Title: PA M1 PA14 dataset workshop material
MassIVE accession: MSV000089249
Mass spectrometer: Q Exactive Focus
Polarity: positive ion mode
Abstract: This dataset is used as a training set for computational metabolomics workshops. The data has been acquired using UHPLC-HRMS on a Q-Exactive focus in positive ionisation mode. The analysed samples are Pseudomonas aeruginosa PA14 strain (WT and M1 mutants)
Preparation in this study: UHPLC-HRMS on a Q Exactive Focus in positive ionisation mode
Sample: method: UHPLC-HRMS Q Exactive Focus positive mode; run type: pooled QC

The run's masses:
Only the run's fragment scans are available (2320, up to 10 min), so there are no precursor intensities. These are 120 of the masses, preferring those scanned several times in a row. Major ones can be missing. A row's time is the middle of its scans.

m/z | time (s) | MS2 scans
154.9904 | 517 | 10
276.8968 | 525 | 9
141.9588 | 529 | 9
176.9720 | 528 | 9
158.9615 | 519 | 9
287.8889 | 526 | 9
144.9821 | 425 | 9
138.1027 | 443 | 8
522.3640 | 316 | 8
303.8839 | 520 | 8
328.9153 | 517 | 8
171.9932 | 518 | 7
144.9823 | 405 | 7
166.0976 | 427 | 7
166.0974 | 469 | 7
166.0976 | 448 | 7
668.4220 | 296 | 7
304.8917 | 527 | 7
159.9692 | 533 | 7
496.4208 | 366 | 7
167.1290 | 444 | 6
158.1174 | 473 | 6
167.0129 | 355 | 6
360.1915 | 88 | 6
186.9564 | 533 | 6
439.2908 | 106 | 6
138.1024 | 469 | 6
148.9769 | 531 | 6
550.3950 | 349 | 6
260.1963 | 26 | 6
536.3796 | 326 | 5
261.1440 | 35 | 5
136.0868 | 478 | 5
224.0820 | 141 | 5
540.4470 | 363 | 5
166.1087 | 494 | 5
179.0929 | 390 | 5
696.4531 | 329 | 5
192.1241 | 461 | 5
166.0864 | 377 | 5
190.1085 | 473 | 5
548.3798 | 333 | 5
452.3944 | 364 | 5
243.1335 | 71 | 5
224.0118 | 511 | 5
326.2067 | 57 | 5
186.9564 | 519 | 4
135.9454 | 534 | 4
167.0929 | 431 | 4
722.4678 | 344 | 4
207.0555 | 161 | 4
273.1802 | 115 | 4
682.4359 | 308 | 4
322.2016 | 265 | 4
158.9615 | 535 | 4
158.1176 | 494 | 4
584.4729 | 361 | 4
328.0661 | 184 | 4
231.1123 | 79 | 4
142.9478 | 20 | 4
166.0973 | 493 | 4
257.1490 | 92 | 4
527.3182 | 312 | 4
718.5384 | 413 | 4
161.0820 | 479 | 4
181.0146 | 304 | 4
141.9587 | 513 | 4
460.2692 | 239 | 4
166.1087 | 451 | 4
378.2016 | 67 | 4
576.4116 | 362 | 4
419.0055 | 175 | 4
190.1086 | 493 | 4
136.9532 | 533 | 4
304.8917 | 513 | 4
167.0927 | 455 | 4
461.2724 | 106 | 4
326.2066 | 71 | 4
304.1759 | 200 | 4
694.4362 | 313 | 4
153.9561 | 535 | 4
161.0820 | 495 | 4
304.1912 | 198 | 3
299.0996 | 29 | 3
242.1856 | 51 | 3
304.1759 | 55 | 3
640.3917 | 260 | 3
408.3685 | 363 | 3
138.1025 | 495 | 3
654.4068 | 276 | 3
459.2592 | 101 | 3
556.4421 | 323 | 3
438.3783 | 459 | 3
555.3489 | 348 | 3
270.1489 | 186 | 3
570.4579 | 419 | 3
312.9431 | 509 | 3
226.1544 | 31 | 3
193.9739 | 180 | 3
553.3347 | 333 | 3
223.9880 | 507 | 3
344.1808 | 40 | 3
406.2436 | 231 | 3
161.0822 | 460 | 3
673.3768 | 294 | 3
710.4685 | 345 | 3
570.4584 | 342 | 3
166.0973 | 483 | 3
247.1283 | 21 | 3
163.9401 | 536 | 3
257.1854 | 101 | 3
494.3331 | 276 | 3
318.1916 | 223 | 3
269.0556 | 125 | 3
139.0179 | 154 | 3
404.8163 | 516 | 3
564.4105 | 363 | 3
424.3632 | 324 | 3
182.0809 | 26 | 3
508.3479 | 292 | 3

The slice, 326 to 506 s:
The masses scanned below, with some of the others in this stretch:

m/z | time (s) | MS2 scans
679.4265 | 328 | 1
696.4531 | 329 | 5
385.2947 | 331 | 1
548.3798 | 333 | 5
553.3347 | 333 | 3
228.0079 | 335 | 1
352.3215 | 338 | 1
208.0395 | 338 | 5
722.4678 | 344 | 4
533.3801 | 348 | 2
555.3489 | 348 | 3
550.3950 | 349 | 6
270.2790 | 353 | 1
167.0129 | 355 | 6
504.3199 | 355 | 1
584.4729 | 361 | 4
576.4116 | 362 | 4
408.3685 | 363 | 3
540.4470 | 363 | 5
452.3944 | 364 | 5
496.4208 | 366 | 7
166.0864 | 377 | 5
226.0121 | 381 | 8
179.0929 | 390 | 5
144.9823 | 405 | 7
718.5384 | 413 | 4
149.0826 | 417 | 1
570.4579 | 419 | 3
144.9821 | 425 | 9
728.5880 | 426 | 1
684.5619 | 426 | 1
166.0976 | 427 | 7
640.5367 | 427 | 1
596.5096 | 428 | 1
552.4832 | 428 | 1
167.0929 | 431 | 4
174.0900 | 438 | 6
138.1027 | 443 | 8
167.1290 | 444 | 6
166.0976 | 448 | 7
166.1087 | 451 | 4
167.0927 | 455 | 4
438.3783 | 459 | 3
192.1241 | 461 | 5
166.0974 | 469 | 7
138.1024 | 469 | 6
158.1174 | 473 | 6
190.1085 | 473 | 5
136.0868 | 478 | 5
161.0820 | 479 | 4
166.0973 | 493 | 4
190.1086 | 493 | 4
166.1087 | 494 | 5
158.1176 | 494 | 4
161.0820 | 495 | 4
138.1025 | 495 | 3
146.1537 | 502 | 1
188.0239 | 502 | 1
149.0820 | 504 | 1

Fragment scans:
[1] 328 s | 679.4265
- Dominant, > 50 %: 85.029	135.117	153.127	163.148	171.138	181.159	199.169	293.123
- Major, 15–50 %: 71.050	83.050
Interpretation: [M+H]+ of C34H62O13; a weak lead is CCCCCCCCCC(CC(=O)OC(CCCCCCC)CC(=O)O)OC1OC(C)C(O)C(O)C1OC1OC(C)C(O)C(O)C1O or something close to it. Estimated probability 0.51. Class: Fatty Acyls.
Annotated peaks: 71.050 C4H7O+; 83.050 C5H7O+; 85.029 C4H5O2+; 135.117 C10H15+; 153.127 C10H17O+; 163.148 C12H19+; 171.138 C10H19O2+; 181.159 C12H21O+; 199.169 C12H23O2+; 293.123 C12H21O8+
Possible structures for C34H62O13 [M+H]+ (probability): CCCCCCCCCC(CC(=O)OC(CCCCCCC)CC(=O)O)OC1OC(C)C(O)C(O)C1OC1OC(C)C(O)C(O)C1O (0.17); CCCCCCCCCC(CC(=O)O)OC(=O)CC(CCCCCCC)OC1OC(C)C(O)C(O)C1OC1OC(C)C(O)C(O)C1O (0.14); not listed (0.69)

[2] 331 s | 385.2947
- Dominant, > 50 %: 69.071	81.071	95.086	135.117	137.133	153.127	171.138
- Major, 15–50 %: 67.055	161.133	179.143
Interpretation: Tentative composition C22H41O5+. Estimated probability 0.72.
Annotated peaks: 67.055 C5H7+; 69.071 C5H9+; 81.071 C6H9+; 95.086 C7H11+; 135.117 C10H15+; 137.133 C10H17+; 153.127 C10H17O+; 161.133 C12H17+; 171.138 C10H19O2+; 179.143 C12H19O+

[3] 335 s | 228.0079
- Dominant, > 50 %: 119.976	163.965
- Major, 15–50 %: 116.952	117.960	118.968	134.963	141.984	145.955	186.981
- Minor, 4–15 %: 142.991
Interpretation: Likely inorganic or metal-containing ion. Estimated probability 0.80.

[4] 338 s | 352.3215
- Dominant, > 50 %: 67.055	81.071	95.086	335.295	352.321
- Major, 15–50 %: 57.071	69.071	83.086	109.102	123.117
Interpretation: A weak lead: FA 22:3, C22H38O2, [M+NH4]+. Estimated probability 0.51.
Annotated peaks: 57.071 C4H9+; 67.055 C5H7+; 69.071 C5H9+; 81.071 C6H9+; 83.086 C6H11+; 95.086 C7H11+; 109.102 C8H13+; 123.117 C9H15+; 335.295 C22H39O2+ (loss of NH3); 352.321 precursor

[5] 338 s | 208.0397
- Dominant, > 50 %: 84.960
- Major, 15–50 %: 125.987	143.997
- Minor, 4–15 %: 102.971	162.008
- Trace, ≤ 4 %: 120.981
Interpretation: Probably not a sample metabolite as such: calcium adduct ion, CaC7H10N3O2+. Estimated probability 0.80.

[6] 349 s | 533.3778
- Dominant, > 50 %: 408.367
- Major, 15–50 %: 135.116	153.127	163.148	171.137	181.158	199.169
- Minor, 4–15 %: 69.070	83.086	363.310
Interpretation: By mass alone: 163.148 C12H19+, 153.127 C10H17O+, 135.116 C10H15+, 83.086 C6H11+, 69.070 C5H9+.

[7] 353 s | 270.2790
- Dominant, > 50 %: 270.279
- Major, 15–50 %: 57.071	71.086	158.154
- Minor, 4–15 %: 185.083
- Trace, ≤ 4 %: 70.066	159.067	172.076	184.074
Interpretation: By mass alone: 158.154 C9H20NO+, 70.066 C4H8N+.

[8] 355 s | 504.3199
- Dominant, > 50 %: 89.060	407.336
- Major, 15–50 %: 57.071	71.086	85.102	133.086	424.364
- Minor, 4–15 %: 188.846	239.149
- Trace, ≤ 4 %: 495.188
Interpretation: [M+NH4]+ of C22H46O9S; probably C12-alkyl-5-ethoxy-sulfate, CCCCCCCCCCCCOCCOCCOCCOCCOCCOS(=O)(=O)O or a near isomer. Estimated probability 0.71. Class: Organic sulfuric acids and derivatives.
Annotated peaks: 57.071 C4H9+; 71.086 C5H11+; 85.102 C6H13+; 89.060 C4H9O2+; 133.086 C6H13O3+; 239.149 C10H23O6+; 407.336 C22H47O6+ (loss of H3NO3S)

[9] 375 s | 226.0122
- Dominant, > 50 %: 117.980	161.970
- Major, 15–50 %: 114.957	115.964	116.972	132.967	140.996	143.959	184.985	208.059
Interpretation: Likely inorganic or metal-containing ion. Estimated probability 0.80.

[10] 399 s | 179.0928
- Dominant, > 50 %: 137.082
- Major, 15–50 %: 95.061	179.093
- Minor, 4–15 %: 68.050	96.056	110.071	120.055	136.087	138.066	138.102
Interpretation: Likely formula C8H10N4O ([M+H]+, ion C8H11N4O+). Estimated probability 0.89.
Annotated peaks: 68.050 C4H6N+; 95.061 C5H7N2+ (loss of C3H4N2O); 96.056 C4H6N3+ (loss of C4H5NO); 110.071 C5H8N3+ (loss of C3H3NO); 120.055 C6H6N3+ (loss of C2H5NO); 136.087 C7H10N3+ (loss of HNCO); 137.082 C6H9N4+ (loss of C2H2O); 138.066 C6H8N3O+ (loss of C2H3N); 179.093 precursor

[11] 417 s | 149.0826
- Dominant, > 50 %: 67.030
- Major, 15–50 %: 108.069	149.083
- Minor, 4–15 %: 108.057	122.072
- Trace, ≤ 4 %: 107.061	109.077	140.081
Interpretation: Tentative composition C7H9N4+. Possibly formed in the source. Estimated probability 0.84.
Annotated peaks: 67.030 C3H3N2+ (loss of C4H6N2); 108.069 C6H8N2+•; 122.072 C6H8N3+ (loss of HCN); 149.083 precursor

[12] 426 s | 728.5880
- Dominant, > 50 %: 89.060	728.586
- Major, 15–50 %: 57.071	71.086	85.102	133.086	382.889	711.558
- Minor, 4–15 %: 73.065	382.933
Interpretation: By mass alone: 133.086 C6H13O3+, 89.060 C4H9O2+, 85.102 C6H13+, 73.065 C4H9O+, 71.086 C5H11+.

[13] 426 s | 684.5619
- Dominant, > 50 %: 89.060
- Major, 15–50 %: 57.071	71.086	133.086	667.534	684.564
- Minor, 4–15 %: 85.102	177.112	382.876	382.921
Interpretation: [M+NH4]+ of C36H74O10; a weak lead is CCCCCCCCCCCCCCCCCCOCCOCCOCCOCCOCCOCCOCCOCCOCCO or something close to it. Estimated probability 0.52. Class: Organooxygen compounds.
Annotated peaks: 57.071 C4H9+; 71.086 C5H11+; 85.102 C6H13+; 667.534 C36H75O10+ (loss of NH3); 684.564 precursor

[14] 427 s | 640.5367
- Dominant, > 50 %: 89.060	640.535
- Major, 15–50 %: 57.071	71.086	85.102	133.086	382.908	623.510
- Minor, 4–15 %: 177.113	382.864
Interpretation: [M+NH4]+ of C34H70O9; a weak lead is CCCCCCCCCCCCCCCCCCOCCOCCOCCOCCOCCOCCOCCOCCO or something close to it. Estimated probability 0.59. Class: Organooxygen compounds.
Annotated peaks: 71.086 C5H11+; 85.102 C6H13+; 623.510 C34H71O9+ (loss of NH3); 640.535 precursor

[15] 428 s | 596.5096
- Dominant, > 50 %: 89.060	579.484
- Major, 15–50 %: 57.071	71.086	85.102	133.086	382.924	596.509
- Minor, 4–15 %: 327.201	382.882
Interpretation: [M+NH4]+ of C32H66O8; a weak lead is CCCCCCCCCCCCCCCCCCOCCOCCOCCOCCOCCOCCOCCO or something close to it. Estimated probability 0.57. Class: Organooxygen compounds.
Annotated peaks: 57.071 C4H9+; 71.086 C5H11+; 85.102 C6H13+; 327.201 C14H31O8+; 579.484 C32H67O8+ (loss of NH3); 596.509 precursor

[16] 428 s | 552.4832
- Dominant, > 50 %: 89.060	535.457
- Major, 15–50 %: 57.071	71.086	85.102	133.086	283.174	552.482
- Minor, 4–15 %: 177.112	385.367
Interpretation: [M+NH4]+ of C30H62O7; a weak lead is CCCCCCCCCCCCCCCCCCOCCOCCOCCOCCOCCOCCO or something close to it. Estimated probability 0.63. Class: Organooxygen compounds.
Annotated peaks: 57.071 C4H9+; 71.086 C5H11+; 85.102 C6H13+; 283.174 C12H27O7+; 535.457 C30H63O7+ (loss of NH3); 552.482 precursor

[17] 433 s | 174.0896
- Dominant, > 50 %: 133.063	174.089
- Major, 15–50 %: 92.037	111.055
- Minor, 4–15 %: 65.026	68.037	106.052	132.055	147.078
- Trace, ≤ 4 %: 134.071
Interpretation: Losses from the precursor: HCN to 147.078. By mass alone: 132.055 C7H6N3+.

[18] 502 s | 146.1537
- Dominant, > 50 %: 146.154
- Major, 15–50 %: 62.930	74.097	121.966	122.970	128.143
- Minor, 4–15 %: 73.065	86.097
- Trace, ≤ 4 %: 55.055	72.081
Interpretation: Likely formula C8H19NO ([M+H]+, ion C8H20NO+).

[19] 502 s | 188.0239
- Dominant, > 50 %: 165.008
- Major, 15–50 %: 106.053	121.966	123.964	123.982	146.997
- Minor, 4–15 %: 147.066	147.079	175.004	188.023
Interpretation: Probably not a sample metabolite as such: iron adduct ion, FeC5H12N2O2+. This scan alone may not settle the call. Estimated probability 0.79.

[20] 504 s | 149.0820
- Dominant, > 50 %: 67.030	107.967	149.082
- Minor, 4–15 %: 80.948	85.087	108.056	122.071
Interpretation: Likely formula C7H8N4 ([M+H]+, ion C7H9N4+). Estimated probability 0.78.
Annotated peaks: 67.030 C3H3N2+ (loss of C4H6N2); 108.056 C5H6N3+ (loss of C2H3N); 122.071 C6H8N3+ (loss of HCN); 149.082 precursor
Possible structures for C7H8N4 [M+H]+ (probability): Cc1nc(C)nc(CC#N)n1 (in silico) (0.05); (2,6-dimethylpyrimidin-4-yl)cyanamide, Cc1cc(NC#N)nc(C)n1 (0.05); 4-amino-2,6-dimethylpyrimidine-5-carbonitrile, Cc1nc(C)c(C#N)c(N)n1 (0.03); not listed (0.87)

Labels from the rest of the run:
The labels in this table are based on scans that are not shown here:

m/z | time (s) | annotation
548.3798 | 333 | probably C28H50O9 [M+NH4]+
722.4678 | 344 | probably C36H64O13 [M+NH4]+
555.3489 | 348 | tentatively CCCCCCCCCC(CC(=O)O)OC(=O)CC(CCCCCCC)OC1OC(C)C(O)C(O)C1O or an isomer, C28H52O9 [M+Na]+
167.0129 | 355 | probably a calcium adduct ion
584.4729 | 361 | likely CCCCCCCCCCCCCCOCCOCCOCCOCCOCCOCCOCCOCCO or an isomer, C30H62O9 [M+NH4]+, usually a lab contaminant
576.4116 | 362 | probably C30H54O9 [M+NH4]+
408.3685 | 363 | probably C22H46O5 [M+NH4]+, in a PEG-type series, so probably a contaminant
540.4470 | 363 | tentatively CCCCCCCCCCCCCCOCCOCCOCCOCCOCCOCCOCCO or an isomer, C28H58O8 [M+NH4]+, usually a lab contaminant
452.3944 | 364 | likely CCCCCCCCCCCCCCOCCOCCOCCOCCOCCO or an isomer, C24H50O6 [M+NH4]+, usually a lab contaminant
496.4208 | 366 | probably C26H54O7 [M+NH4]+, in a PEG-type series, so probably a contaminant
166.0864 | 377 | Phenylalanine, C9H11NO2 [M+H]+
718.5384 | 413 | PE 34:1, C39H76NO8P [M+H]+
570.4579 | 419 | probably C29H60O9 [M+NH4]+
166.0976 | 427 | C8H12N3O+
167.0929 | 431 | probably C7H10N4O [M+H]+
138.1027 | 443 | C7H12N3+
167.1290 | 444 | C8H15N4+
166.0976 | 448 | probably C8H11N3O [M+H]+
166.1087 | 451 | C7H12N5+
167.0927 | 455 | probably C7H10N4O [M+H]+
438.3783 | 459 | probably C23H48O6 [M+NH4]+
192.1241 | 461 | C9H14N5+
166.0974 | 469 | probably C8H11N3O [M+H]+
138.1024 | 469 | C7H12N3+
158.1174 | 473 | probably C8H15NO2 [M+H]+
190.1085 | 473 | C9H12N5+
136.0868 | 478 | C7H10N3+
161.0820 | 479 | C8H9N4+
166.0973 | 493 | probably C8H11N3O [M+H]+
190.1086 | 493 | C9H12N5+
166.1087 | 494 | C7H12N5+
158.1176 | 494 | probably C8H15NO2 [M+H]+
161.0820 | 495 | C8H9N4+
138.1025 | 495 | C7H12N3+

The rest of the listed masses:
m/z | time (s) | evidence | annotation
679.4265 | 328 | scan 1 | tentatively CCCCCCCCCC(CC(=O)OC(CCCCCCC)CC(=O)O)OC1OC(C)C(O)C(O)C1OC1OC(C)C(O)C(O)C1O or an isomer, C34H62O13 [M+H]+
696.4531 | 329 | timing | probably [M+NH4]+ of the molecule that gives 679.4265 (C34H62O13)
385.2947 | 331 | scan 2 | tentatively C22H41O5+
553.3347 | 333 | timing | probably [M+Na]+ of the molecule that gives 548.3798 (C28H50O9)
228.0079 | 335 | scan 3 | probably an inorganic or metal-containing ion
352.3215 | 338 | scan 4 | tentatively FA 22:3, C22H38O2 [M+NH4]+
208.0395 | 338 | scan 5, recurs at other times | probably a calcium adduct ion (perhaps background, or a peak's tail)
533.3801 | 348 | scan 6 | not assigned
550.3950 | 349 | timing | probably [M+NH4]+ of the molecule that gives 555.3489 (C28H52O9)
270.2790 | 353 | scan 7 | not assigned
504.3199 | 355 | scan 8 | likely C12-alkyl-5-ethoxy-sulfate or an isomer, C22H46O9S [M+NH4]+, usually a lab contaminant
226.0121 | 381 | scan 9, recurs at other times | probably an inorganic or metal-containing ion (perhaps background, or a peak's tail)
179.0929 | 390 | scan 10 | probably C8H10N4O [M+H]+
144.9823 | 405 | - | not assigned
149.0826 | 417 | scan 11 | tentatively C7H9N4+
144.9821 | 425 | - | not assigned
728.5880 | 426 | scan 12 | not assigned
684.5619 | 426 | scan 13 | tentatively CCCCCCCCCCCCCCCCCCOCCOCCOCCOCCOCCOCCOCCOCCOCCO or an isomer, C36H74O10 [M+NH4]+, usually a lab contaminant
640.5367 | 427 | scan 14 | tentatively CCCCCCCCCCCCCCCCCCOCCOCCOCCOCCOCCOCCOCCOCCO or an isomer, C34H70O9 [M+NH4]+, usually a lab contaminant
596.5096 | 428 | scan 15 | tentatively CCCCCCCCCCCCCCCCCCOCCOCCOCCOCCOCCOCCOCCO or an isomer, C32H66O8 [M+NH4]+, usually a lab contaminant
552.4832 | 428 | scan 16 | tentatively CCCCCCCCCCCCCCCCCCOCCOCCOCCOCCOCCOCCO or an isomer, C30H62O7 [M+NH4]+, usually a lab contaminant
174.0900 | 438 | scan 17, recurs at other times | not assigned (perhaps background, or a peak's tail)
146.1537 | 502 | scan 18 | probably C8H19NO [M+H]+
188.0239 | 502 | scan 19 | probably an iron adduct ion
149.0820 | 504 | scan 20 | probably C7H8N4 [M+H]+

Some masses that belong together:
- At 328 s, 2 masses probably come from one molecule, tentatively CCCCCCCCCC(CC(=O)OC(CCCCCCC)CC(=O)O)OC1OC(C)C(O)C(O)C1OC1OC(C)C(O)C(O)C1O or an isomer (C34H62O13): 679.4265 [M+H]+ and 696.4531 [M+NH4]+.
- At 333 s, 2 masses probably come from one molecule, C28H50O9: 548.3798 [M+NH4]+ and 553.3347 [M+Na]+.
- At 348 s, 2 masses probably come from one molecule, tentatively CCCCCCCCCC(CC(=O)O)OC(=O)CC(CCCCCCC)OC1OC(C)C(O)C(O)C1O or an isomer (C28H52O9): 555.3489 [M+Na]+ and 550.3950 [M+NH4]+.